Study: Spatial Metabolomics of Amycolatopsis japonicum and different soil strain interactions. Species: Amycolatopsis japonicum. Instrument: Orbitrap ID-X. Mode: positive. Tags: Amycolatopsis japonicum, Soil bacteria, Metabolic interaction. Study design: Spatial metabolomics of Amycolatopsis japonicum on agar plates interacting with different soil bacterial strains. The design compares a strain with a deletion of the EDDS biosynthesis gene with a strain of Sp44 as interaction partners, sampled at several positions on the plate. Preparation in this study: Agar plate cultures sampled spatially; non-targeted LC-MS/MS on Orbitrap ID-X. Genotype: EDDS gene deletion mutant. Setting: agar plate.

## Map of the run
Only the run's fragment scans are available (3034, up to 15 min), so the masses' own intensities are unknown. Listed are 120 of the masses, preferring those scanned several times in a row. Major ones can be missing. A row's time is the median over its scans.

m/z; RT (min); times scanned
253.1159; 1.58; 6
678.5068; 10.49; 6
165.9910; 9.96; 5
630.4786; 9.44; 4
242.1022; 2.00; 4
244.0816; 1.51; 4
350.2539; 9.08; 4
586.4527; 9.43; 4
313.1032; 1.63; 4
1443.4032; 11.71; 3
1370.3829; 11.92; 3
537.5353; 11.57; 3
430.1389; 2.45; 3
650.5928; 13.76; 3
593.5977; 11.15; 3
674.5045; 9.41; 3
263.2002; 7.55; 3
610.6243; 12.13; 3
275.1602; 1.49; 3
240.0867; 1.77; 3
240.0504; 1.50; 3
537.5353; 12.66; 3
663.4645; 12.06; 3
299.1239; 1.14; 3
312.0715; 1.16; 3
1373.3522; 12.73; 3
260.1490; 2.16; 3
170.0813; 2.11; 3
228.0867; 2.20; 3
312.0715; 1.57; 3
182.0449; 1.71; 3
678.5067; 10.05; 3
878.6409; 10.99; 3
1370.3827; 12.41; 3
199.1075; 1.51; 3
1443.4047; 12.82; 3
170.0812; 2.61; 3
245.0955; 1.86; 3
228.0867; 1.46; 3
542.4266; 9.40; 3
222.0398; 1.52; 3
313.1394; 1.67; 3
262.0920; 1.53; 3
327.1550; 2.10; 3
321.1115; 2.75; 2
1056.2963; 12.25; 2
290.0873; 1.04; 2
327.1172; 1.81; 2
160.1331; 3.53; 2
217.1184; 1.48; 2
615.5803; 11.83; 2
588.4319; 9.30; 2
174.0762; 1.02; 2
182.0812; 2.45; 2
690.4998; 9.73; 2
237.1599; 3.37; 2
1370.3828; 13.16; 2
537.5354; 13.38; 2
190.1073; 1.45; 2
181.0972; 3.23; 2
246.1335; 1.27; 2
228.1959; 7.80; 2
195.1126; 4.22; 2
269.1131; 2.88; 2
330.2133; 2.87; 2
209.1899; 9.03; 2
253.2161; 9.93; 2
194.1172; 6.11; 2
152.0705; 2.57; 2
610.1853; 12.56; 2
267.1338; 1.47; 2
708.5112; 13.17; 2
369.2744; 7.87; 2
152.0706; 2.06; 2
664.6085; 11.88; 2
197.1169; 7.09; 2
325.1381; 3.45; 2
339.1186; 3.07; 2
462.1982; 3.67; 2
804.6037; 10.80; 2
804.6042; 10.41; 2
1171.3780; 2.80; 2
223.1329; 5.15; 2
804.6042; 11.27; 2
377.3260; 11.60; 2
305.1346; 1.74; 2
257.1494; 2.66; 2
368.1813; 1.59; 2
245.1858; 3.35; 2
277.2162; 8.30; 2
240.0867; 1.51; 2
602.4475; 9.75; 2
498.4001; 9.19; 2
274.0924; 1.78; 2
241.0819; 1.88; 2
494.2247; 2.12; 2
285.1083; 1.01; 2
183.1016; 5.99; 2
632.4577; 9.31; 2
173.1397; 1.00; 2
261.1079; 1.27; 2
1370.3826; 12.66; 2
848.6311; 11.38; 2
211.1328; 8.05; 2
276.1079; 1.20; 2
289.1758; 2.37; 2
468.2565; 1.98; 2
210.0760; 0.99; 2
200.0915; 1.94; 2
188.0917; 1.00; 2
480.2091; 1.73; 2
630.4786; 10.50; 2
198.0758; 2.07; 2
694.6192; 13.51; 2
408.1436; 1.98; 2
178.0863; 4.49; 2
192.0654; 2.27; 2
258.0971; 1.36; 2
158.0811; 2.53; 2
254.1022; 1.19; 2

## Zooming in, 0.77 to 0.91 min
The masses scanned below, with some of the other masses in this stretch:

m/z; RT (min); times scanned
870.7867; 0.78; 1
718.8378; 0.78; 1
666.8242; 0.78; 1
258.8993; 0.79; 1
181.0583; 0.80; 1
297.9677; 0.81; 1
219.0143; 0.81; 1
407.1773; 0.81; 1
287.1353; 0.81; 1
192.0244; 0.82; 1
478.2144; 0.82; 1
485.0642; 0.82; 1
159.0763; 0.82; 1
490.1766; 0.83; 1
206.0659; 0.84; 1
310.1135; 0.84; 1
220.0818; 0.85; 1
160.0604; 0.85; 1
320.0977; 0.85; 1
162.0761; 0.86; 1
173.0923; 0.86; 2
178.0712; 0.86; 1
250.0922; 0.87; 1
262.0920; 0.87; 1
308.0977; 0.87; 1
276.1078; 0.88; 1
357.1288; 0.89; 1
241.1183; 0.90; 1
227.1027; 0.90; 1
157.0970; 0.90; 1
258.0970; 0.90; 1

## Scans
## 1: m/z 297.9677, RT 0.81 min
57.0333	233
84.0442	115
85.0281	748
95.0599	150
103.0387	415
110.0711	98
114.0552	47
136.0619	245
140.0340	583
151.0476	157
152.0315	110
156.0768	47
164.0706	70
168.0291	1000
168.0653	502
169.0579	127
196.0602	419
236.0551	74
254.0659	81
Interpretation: By mass alone: 95.0599 C5H7N2+, 85.0281 C4H5O2+, 84.0442 C4H6NO+, 57.0333 C3H5O+. No confident formula. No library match.

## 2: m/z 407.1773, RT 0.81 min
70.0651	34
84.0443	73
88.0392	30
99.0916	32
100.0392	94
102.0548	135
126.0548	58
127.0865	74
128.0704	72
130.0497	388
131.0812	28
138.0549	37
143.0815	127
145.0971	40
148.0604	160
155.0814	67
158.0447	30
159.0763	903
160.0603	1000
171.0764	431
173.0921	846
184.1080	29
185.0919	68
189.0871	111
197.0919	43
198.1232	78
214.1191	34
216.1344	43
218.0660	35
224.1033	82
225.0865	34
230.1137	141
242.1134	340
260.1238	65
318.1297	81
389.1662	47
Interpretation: Ion C15H27N4O9+, likely [M+H]+ of C15H26N4O9; structure open. Likely class: Carboxylic acids and derivatives.
Structure candidates for C15H26N4O9 [M+H]+, most likely first:
  CNC(=O)CN(CCN(CCN(CC(=O)O)CC(=O)O)CC(=O)O)CC(=O)O: 0.11
  none of these: 0.89
Assigned peaks:
  389.1662 C15H25N4O8+
  318.1297 C12H20N3O7+
  260.1238 C10H18N3O5+
  242.1134 C10H16N3O4+
  230.1137 C9H16N3O4+
  224.1033 C10H14N3O3+
  216.1344 C9H18N3O3+
  198.1232 C9H16N3O2+
  197.0919 C9H13N2O3+
  189.0871 C7H13N2O4+
  185.0919 C8H13N2O3+
  173.0921 C7H13N2O3+
  171.0764 C7H11N2O3+
  160.0603 C6H10NO4+
  159.0763 C6H11N2O3+
  155.0814 C7H11N2O2+
  148.0604 C5H10NO4+
  145.0971 C6H13N2O2+
  143.0815 C6H11N2O2+
  130.0497 C5H8NO3+
  128.0704 C6H10NO2+
  127.0865 C6H11N2O+
  126.0548 C6H8NO2+
  102.0548 C4H8NO2+
  100.0392 C4H6NO2+
  84.0443 C4H6NO+

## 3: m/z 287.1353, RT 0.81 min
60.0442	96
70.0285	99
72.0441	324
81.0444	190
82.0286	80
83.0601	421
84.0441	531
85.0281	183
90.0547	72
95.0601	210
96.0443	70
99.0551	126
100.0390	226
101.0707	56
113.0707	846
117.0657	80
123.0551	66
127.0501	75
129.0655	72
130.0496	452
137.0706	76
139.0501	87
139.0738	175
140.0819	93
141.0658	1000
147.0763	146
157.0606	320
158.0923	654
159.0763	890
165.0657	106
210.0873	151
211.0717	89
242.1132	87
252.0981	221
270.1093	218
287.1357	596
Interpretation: Ion C11H19N4O5+, likely [M+H]+ of C11H18N4O5; structure open. Likely class: Carboxylic acids and derivatives.
Assigned peaks:
  287.1357 C11H19N4O5+ precursor
  252.0981 C11H14N3O4+
  242.1132 C10H16N3O4+
  211.0717 C9H11N2O4+
  210.0873 C9H12N3O3+
  165.0657 C8H9N2O2+
  159.0763 C6H11N2O3+
  158.0923 C6H12N3O2+
  157.0606 C6H9N2O3+
  147.0763 C5H11N2O3+
  141.0658 C6H9N2O2+
  140.0819 C6H10N3O+
  139.0738 C6H9N3O+•
  139.0501 C6H7N2O2+
  137.0706 C7H9N2O+
  130.0496 C5H8NO3+
  129.0655 C5H9N2O2+
  127.0501 C5H7N2O2+
  123.0551 C6H7N2O+
  117.0657 C4H9N2O2+
  113.0707 C5H9N2O+
  101.0707 C4H9N2O+
  100.0390 C4H6NO2+
  99.0551 C4H7N2O+
  96.0443 C5H6NO+
  95.0601 C5H7N2+
  90.0547 C3H8NO2+
  85.0281 C4H5O2+
  84.0441 C4H6NO+
  83.0601 C4H7N2+
  82.0286 C4H4NO+
  81.0444 C4H5N2+
  72.0441 C3H6NO+
  70.0285 C3H4NO+
  60.0442 C2H6NO+

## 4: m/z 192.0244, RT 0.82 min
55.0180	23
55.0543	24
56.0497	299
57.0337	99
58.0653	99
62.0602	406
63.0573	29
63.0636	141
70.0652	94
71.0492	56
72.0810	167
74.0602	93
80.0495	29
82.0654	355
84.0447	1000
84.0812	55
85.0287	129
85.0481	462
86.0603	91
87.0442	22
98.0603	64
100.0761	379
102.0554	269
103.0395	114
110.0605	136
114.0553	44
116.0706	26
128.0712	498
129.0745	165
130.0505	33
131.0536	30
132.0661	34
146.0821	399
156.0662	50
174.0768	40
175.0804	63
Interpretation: No confident formula. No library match.

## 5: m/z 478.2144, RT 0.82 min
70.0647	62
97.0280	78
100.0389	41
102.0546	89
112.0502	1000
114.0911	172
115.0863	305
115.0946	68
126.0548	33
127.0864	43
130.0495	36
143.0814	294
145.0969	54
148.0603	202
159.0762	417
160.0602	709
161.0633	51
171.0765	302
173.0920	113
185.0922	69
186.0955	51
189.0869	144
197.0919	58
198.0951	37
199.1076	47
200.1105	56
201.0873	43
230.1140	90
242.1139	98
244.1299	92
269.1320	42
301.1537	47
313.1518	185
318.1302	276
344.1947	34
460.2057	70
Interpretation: Ion C18H32N5O10+, likely [M+H]+ of C18H31N5O10; structure open.
Assigned peaks:
  318.1302 C14H22O8+•
  301.1537 C17H21N2O3+
  242.1139 C10H16N3O4+
  201.0873 C8H13N2O4+
  199.1076 C9H15N2O3+
  197.0919 C9H13N2O3+
  189.0869 C7H13N2O4+
  185.0922 C8H13N2O3+
  173.0920 C7H13N2O3+
  171.0765 C7H11N2O3+
  160.0602 C6H10NO4+
  159.0762 C6H11N2O3+
  148.0603 C5H10NO4+
  145.0969 C6H13N2O2+
  143.0814 C6H11N2O2+
  127.0864 C6H11N2O+
  115.0863 C5H11N2O+
  114.0911 C6H12NO+
  112.0502 C4H6N3O+
  102.0546 C4H8NO2+
  100.0389 C4H6NO2+
  97.0280 C5H5O2+
  70.0647 C4H8N+

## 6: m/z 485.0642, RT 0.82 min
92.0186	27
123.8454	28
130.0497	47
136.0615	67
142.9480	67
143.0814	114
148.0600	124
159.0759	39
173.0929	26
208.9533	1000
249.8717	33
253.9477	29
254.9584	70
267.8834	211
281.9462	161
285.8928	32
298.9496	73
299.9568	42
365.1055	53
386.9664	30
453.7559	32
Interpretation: Likely inorganic or metal-containing ion.

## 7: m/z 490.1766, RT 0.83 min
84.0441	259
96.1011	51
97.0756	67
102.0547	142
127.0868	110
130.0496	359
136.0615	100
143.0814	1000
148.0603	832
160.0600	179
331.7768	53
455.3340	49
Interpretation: By mass alone: 160.0600 C6H10NO4+, 148.0603 C5H10NO4+, 143.0814 C6H11N2O2+, 136.0615 C5H6N5+, 130.0496 C5H8NO3+, 127.0868 C6H11N2O+, 102.0547 C4H8NO2+, 97.0756 C5H9N2+, 84.0441 C4H6NO+. Often a marker: 84.0441 (glutamate or glutamine fragment); isomers are possible. Formula candidates: C30H24N3O4+, score 0.10. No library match.

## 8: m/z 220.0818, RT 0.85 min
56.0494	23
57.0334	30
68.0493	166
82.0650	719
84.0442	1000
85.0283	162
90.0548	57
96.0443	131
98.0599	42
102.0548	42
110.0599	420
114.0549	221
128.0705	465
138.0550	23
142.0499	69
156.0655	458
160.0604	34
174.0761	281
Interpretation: C8H13NO6, [M+H]+: CC(NC(CCC(=O)O)C(=O)O)C(=O)O or an isomer (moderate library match).
Assigned peaks:
  174.0761 C7H12NO4+
  156.0655 C7H10NO3+
  142.0499 C6H8NO3+
  128.0705 C6H10NO2+
  114.0549 C5H8NO2+
  110.0599 C6H8NO+
  102.0548 C4H8NO2+
  90.0548 C3H8NO2+
  85.0283 C4H5O2+
  84.0442 C4H6NO+
  82.0650 C5H8N+

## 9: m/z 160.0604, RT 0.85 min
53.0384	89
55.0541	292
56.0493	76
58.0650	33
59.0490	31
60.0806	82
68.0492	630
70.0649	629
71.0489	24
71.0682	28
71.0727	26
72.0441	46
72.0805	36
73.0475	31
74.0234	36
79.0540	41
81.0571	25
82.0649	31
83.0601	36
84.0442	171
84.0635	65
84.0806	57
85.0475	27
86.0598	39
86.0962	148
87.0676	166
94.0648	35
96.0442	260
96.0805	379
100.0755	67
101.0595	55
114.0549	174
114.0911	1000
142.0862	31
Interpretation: Ion C6H10NO4+, likely [M+H]+ of C6H9NO4; structure open.
Structure candidates for C6H9NO4 [M+H]+, most likely first:
  2-aminohex-3-enedioic acid, NC(C=CCC(=O)O)C(=O)O: 0.13
  4-methylene-glutamic acid, C=C(CC(N)C(=O)O)C(=O)O: 0.04
  none of these: 0.83
Assigned peaks:
  114.0549 C5H8NO2+
  101.0595 C5H9O2+
  96.0442 C5H6NO+
  84.0442 C4H6NO+
  72.0441 C3H6NO+
  70.0649 C4H8N+
  68.0492 C4H6N+
  60.0806 C3H10N+
  56.0493 C3H6N+
  55.0541 C4H7+
  53.0384 C4H5+

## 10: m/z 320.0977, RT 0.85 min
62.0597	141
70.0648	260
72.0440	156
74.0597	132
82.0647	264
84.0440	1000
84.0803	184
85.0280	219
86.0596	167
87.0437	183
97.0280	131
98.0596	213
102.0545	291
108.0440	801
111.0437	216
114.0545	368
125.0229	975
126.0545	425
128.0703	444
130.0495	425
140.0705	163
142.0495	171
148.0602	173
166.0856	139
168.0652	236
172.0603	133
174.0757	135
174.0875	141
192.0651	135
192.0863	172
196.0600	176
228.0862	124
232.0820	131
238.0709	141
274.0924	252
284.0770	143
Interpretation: Composition C12H18NO9+; not identified further.
Assigned peaks:
  284.0770 C12H14NO7+
  274.0924 C11H16NO7+
  238.0709 C11H12NO5+
  228.0862 C10H14NO5+
  196.0600 C9H10NO4+
  192.0863 C7H14NO5+
  192.0651 C10H10NO3+
  174.0757 C7H12NO4+
  172.0603 C7H10NO4+
  168.0652 C8H10NO3+
  166.0856 C9H12NO2+
  148.0602 C5H10NO4+
  142.0495 C6H8NO3+
  140.0705 C7H10NO2+
  130.0495 C5H8NO3+
  128.0703 C6H10NO2+
  126.0545 C6H8NO2+
  125.0229 C6H5O3+
  114.0545 C5H8NO2+
  111.0437 C6H7O2+
  108.0440 C6H6NO+
  102.0545 C4H8NO2+
  98.0596 C5H8NO+
  97.0280 C5H5O2+
  87.0437 C4H7O2+
  86.0596 C4H8NO+
  85.0280 C4H5O2+
  84.0803 C5H10N+
  84.0440 C4H6NO+
  82.0647 C5H8N+
  74.0597 C3H8NO+
  72.0440 C3H6NO+
  70.0648 C4H8N+
  62.0597 C2H8NO+

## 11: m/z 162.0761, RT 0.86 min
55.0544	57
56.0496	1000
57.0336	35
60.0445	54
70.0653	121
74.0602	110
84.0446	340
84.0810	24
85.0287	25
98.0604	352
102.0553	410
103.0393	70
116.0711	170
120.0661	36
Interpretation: Composition C6H12NO4+; not identified further. Likely class: Carboxylic acids and derivatives.
Assigned peaks:
  116.0711 C5H10NO2+
  103.0393 C4H7O3+
  102.0553 C4H8NO2+
  98.0604 C5H8NO+
  84.0446 C4H6NO+
  74.0602 C3H8NO+
  70.0653 C4H8N+
  60.0445 C2H6NO+
  56.0496 C3H6N+
  55.0544 C4H7+

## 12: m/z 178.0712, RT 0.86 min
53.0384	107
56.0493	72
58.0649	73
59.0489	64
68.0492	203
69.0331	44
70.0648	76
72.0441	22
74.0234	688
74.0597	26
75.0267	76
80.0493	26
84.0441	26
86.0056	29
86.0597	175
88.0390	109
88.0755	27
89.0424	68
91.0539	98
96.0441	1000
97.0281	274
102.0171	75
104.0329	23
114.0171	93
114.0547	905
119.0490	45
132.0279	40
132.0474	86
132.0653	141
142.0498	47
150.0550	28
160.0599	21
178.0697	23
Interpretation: Composition C6H12NO5+; not identified further. Likely class: Carboxylic acids and derivatives.
Assigned peaks:
  178.0697 C6H12NO5+ precursor
  142.0498 C6H8NO3+
  132.0653 C5H10NO3+
  132.0279 C4H6NO4+
  114.0547 C5H8NO2+
  97.0281 C5H5O2+
  96.0441 C5H6NO+
  88.0390 C3H6NO2+
  86.0597 C4H8NO+
  74.0234 C2H4NO2+
  70.0648 C4H8N+
  69.0331 C4H5O+
  68.0492 C4H6N+
  59.0489 C3H7O+
  58.0649 C3H8N+
  56.0493 C3H6N+
  53.0384 C4H5+

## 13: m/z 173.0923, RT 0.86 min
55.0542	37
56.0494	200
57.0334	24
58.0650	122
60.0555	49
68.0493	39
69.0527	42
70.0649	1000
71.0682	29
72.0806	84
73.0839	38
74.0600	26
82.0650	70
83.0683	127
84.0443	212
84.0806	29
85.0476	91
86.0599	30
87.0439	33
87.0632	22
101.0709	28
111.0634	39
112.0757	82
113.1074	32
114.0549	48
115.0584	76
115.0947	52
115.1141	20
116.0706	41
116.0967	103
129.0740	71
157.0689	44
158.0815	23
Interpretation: Ion C7H13N2O3+, likely [M+H]+ of C7H12N2O3; structure open.
Assigned peaks:
  116.0706 C5H10NO2+
  114.0549 C5H8NO2+
  112.0757 C6H10NO+
  84.0443 C4H6NO+
  82.0650 C5H8N+
  72.0806 C4H10N+
  70.0649 C4H8N+
  58.0650 C3H8N+
  56.0494 C3H6N+

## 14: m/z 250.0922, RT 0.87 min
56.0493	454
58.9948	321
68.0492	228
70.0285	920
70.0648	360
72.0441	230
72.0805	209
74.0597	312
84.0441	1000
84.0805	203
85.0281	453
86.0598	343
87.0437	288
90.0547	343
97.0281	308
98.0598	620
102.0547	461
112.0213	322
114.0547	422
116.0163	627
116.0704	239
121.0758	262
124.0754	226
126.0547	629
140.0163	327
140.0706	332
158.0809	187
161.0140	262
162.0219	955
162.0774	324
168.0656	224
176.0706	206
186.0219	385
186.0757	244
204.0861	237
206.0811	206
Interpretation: [M+H]+ of C9H15NO7; a weak lead is CC(O)C(NC(CCC(=O)O)C(=O)O)C(=O)O or something close to it.
Structure candidates for C9H15NO7 [M+H]+, most likely first:
  CC(O)C(NC(CCC(=O)O)C(=O)O)C(=O)O: 0.27
  CC(N=CC1(O)OCC(O)C(O)C1O)C(=O)O: 0.04
  none of these: 0.69
Assigned peaks:
  204.0861 C8H14NO5+
  186.0757 C8H12NO4+
  168.0656 C8H10NO3+
  158.0809 C7H12NO3+
  140.0706 C7H10NO2+
  126.0547 C6H8NO2+
  124.0754 C7H10NO+
  116.0704 C5H10NO2+
  114.0547 C5H8NO2+
  102.0547 C4H8NO2+
  98.0598 C5H8NO+
  97.0281 C5H5O2+
  90.0547 C3H8NO2+
  87.0437 C4H7O2+
  86.0598 C4H8NO+
  85.0281 C4H5O2+
  84.0805 C5H10N+
  84.0441 C4H6NO+
  74.0597 C3H8NO+
  72.0805 C4H10N+
  72.0441 C3H6NO+
  70.0648 C4H8N+
  70.0285 C3H4NO+
  68.0492 C4H6N+
  56.0493 C3H6N+

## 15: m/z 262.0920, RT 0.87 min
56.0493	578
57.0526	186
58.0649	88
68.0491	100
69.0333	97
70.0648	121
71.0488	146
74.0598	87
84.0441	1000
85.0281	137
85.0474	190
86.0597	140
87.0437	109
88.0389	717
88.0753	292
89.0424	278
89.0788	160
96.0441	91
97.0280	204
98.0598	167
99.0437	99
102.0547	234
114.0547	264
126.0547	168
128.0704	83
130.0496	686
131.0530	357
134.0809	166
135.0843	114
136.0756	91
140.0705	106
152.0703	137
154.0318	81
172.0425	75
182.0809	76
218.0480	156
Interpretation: Best ion formula, uncertain: C10H16NO7+.
Structure candidates for C10H15NO7 [M+H]+, most likely first:
  2-amino-5-(4-carboxybutanoyloxy)-5-oxopentanoic acid, NC(CCC(=O)OC(=O)CCCC(=O)O)C(=O)O: 0.10
  none of these: 0.90
Assigned peaks:
  182.0809 C9H12NO3+
  152.0703 C8H10NO2+
  140.0705 C7H10NO2+
  136.0756 C8H10NO+
  134.0809 C5H12NO3+
  130.0496 C5H8NO3+
  128.0704 C6H10NO2+
  126.0547 C6H8NO2+
  114.0547 C5H8NO2+
  102.0547 C4H8NO2+
  99.0437 C5H7O2+
  98.0598 C5H8NO+
  97.0280 C5H5O2+
  96.0441 C5H6NO+
  88.0753 C4H10NO+
  88.0389 C3H6NO2+
  87.0437 C4H7O2+
  86.0597 C4H8NO+
  85.0281 C4H5O2+
  84.0441 C4H6NO+
  74.0598 C3H8NO+
  71.0488 C4H7O+
  70.0648 C4H8N+
  69.0333 C4H5O+
  68.0491 C4H6N+
  58.0649 C3H8N+
  56.0493 C3H6N+

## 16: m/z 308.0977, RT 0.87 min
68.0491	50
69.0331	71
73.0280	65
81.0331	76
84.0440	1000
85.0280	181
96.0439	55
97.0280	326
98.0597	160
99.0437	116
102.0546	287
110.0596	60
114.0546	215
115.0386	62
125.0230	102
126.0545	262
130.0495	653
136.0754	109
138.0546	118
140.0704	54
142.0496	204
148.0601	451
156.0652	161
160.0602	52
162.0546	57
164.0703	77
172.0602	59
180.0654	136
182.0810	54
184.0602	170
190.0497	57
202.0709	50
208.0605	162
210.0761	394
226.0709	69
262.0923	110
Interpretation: Composition C11H18NO9+; not identified further. Likely class: Carboxylic acids and derivatives.
Assigned peaks:
  262.0923 C10H16NO7+
  226.0709 C10H12NO5+
  210.0761 C10H12NO4+
  208.0605 C10H10NO4+
  202.0709 C8H12NO5+
  190.0497 C10H8NO3+
  184.0602 C8H10NO4+
  182.0810 C9H12NO3+
  180.0654 C9H10NO3+
  172.0602 C7H10NO4+
  164.0703 C9H10NO2+
  162.0546 C9H8NO2+
  160.0602 C6H10NO4+
  156.0652 C7H10NO3+
  148.0601 C5H10NO4+
  142.0496 C6H8NO3+
  140.0704 C7H10NO2+
  138.0546 C7H8NO2+
  136.0754 C8H10NO+
  130.0495 C5H8NO3+
  126.0545 C6H8NO2+
  125.0230 C6H5O3+
  115.0386 C5H7O3+
  114.0546 C5H8NO2+
  110.0596 C6H8NO+
  102.0546 C4H8NO2+
  99.0437 C5H7O2+
  98.0597 C5H8NO+
  97.0280 C5H5O2+
  96.0439 C5H6NO+
  85.0280 C4H5O2+
  84.0440 C4H6NO+
  81.0331 C5H5O+
  73.0280 C3H5O2+
  69.0331 C4H5O+
  68.0491 C4H6N+

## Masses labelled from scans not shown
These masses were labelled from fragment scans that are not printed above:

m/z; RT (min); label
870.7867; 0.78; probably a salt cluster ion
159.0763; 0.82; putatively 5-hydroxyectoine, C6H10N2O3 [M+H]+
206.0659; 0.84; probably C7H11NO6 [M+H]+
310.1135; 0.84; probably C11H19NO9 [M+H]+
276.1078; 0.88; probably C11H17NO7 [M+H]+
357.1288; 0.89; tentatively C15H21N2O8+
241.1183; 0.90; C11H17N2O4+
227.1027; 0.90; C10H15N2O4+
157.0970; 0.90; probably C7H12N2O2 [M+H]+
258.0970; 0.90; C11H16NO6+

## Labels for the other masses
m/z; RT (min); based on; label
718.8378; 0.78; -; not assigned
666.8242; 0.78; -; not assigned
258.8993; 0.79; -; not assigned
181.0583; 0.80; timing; probably [M+Na]+ of the molecule that gives 159.0763 (putatively 5-hydroxyectoine)
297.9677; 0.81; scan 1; not assigned
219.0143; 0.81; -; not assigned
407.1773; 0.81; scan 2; probably C15H26N4O9 [M+H]+
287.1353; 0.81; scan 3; probably C11H18N4O5 [M+H]+
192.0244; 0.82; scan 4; not assigned
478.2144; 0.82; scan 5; probably C18H31N5O10 [M+H]+
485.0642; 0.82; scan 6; probably an inorganic or metal-containing ion
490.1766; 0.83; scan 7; not assigned
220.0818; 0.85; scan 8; tentatively CC(NC(CCC(=O)O)C(=O)O)C(=O)O or an isomer, C8H13NO6 [M+H]+
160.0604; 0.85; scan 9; probably C6H9NO4 [M+H]+
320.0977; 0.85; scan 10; C12H18NO9+
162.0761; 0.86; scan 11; C6H12NO4+
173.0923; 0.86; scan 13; probably C7H12N2O3 [M+H]+
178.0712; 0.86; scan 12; C6H12NO5+
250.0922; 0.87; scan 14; tentatively CC(O)C(NC(CCC(=O)O)C(=O)O)C(=O)O or an isomer, C9H15NO7 [M+H]+
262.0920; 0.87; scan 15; tentatively C10H16NO7+
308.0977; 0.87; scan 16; C11H18NO9+

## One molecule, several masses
- At 0.82 min, 2 masses probably come from one molecule, putatively 5-hydroxyectoine (C6H10N2O3): 159.0763 [M+H]+ and 181.0583 [M+Na]+.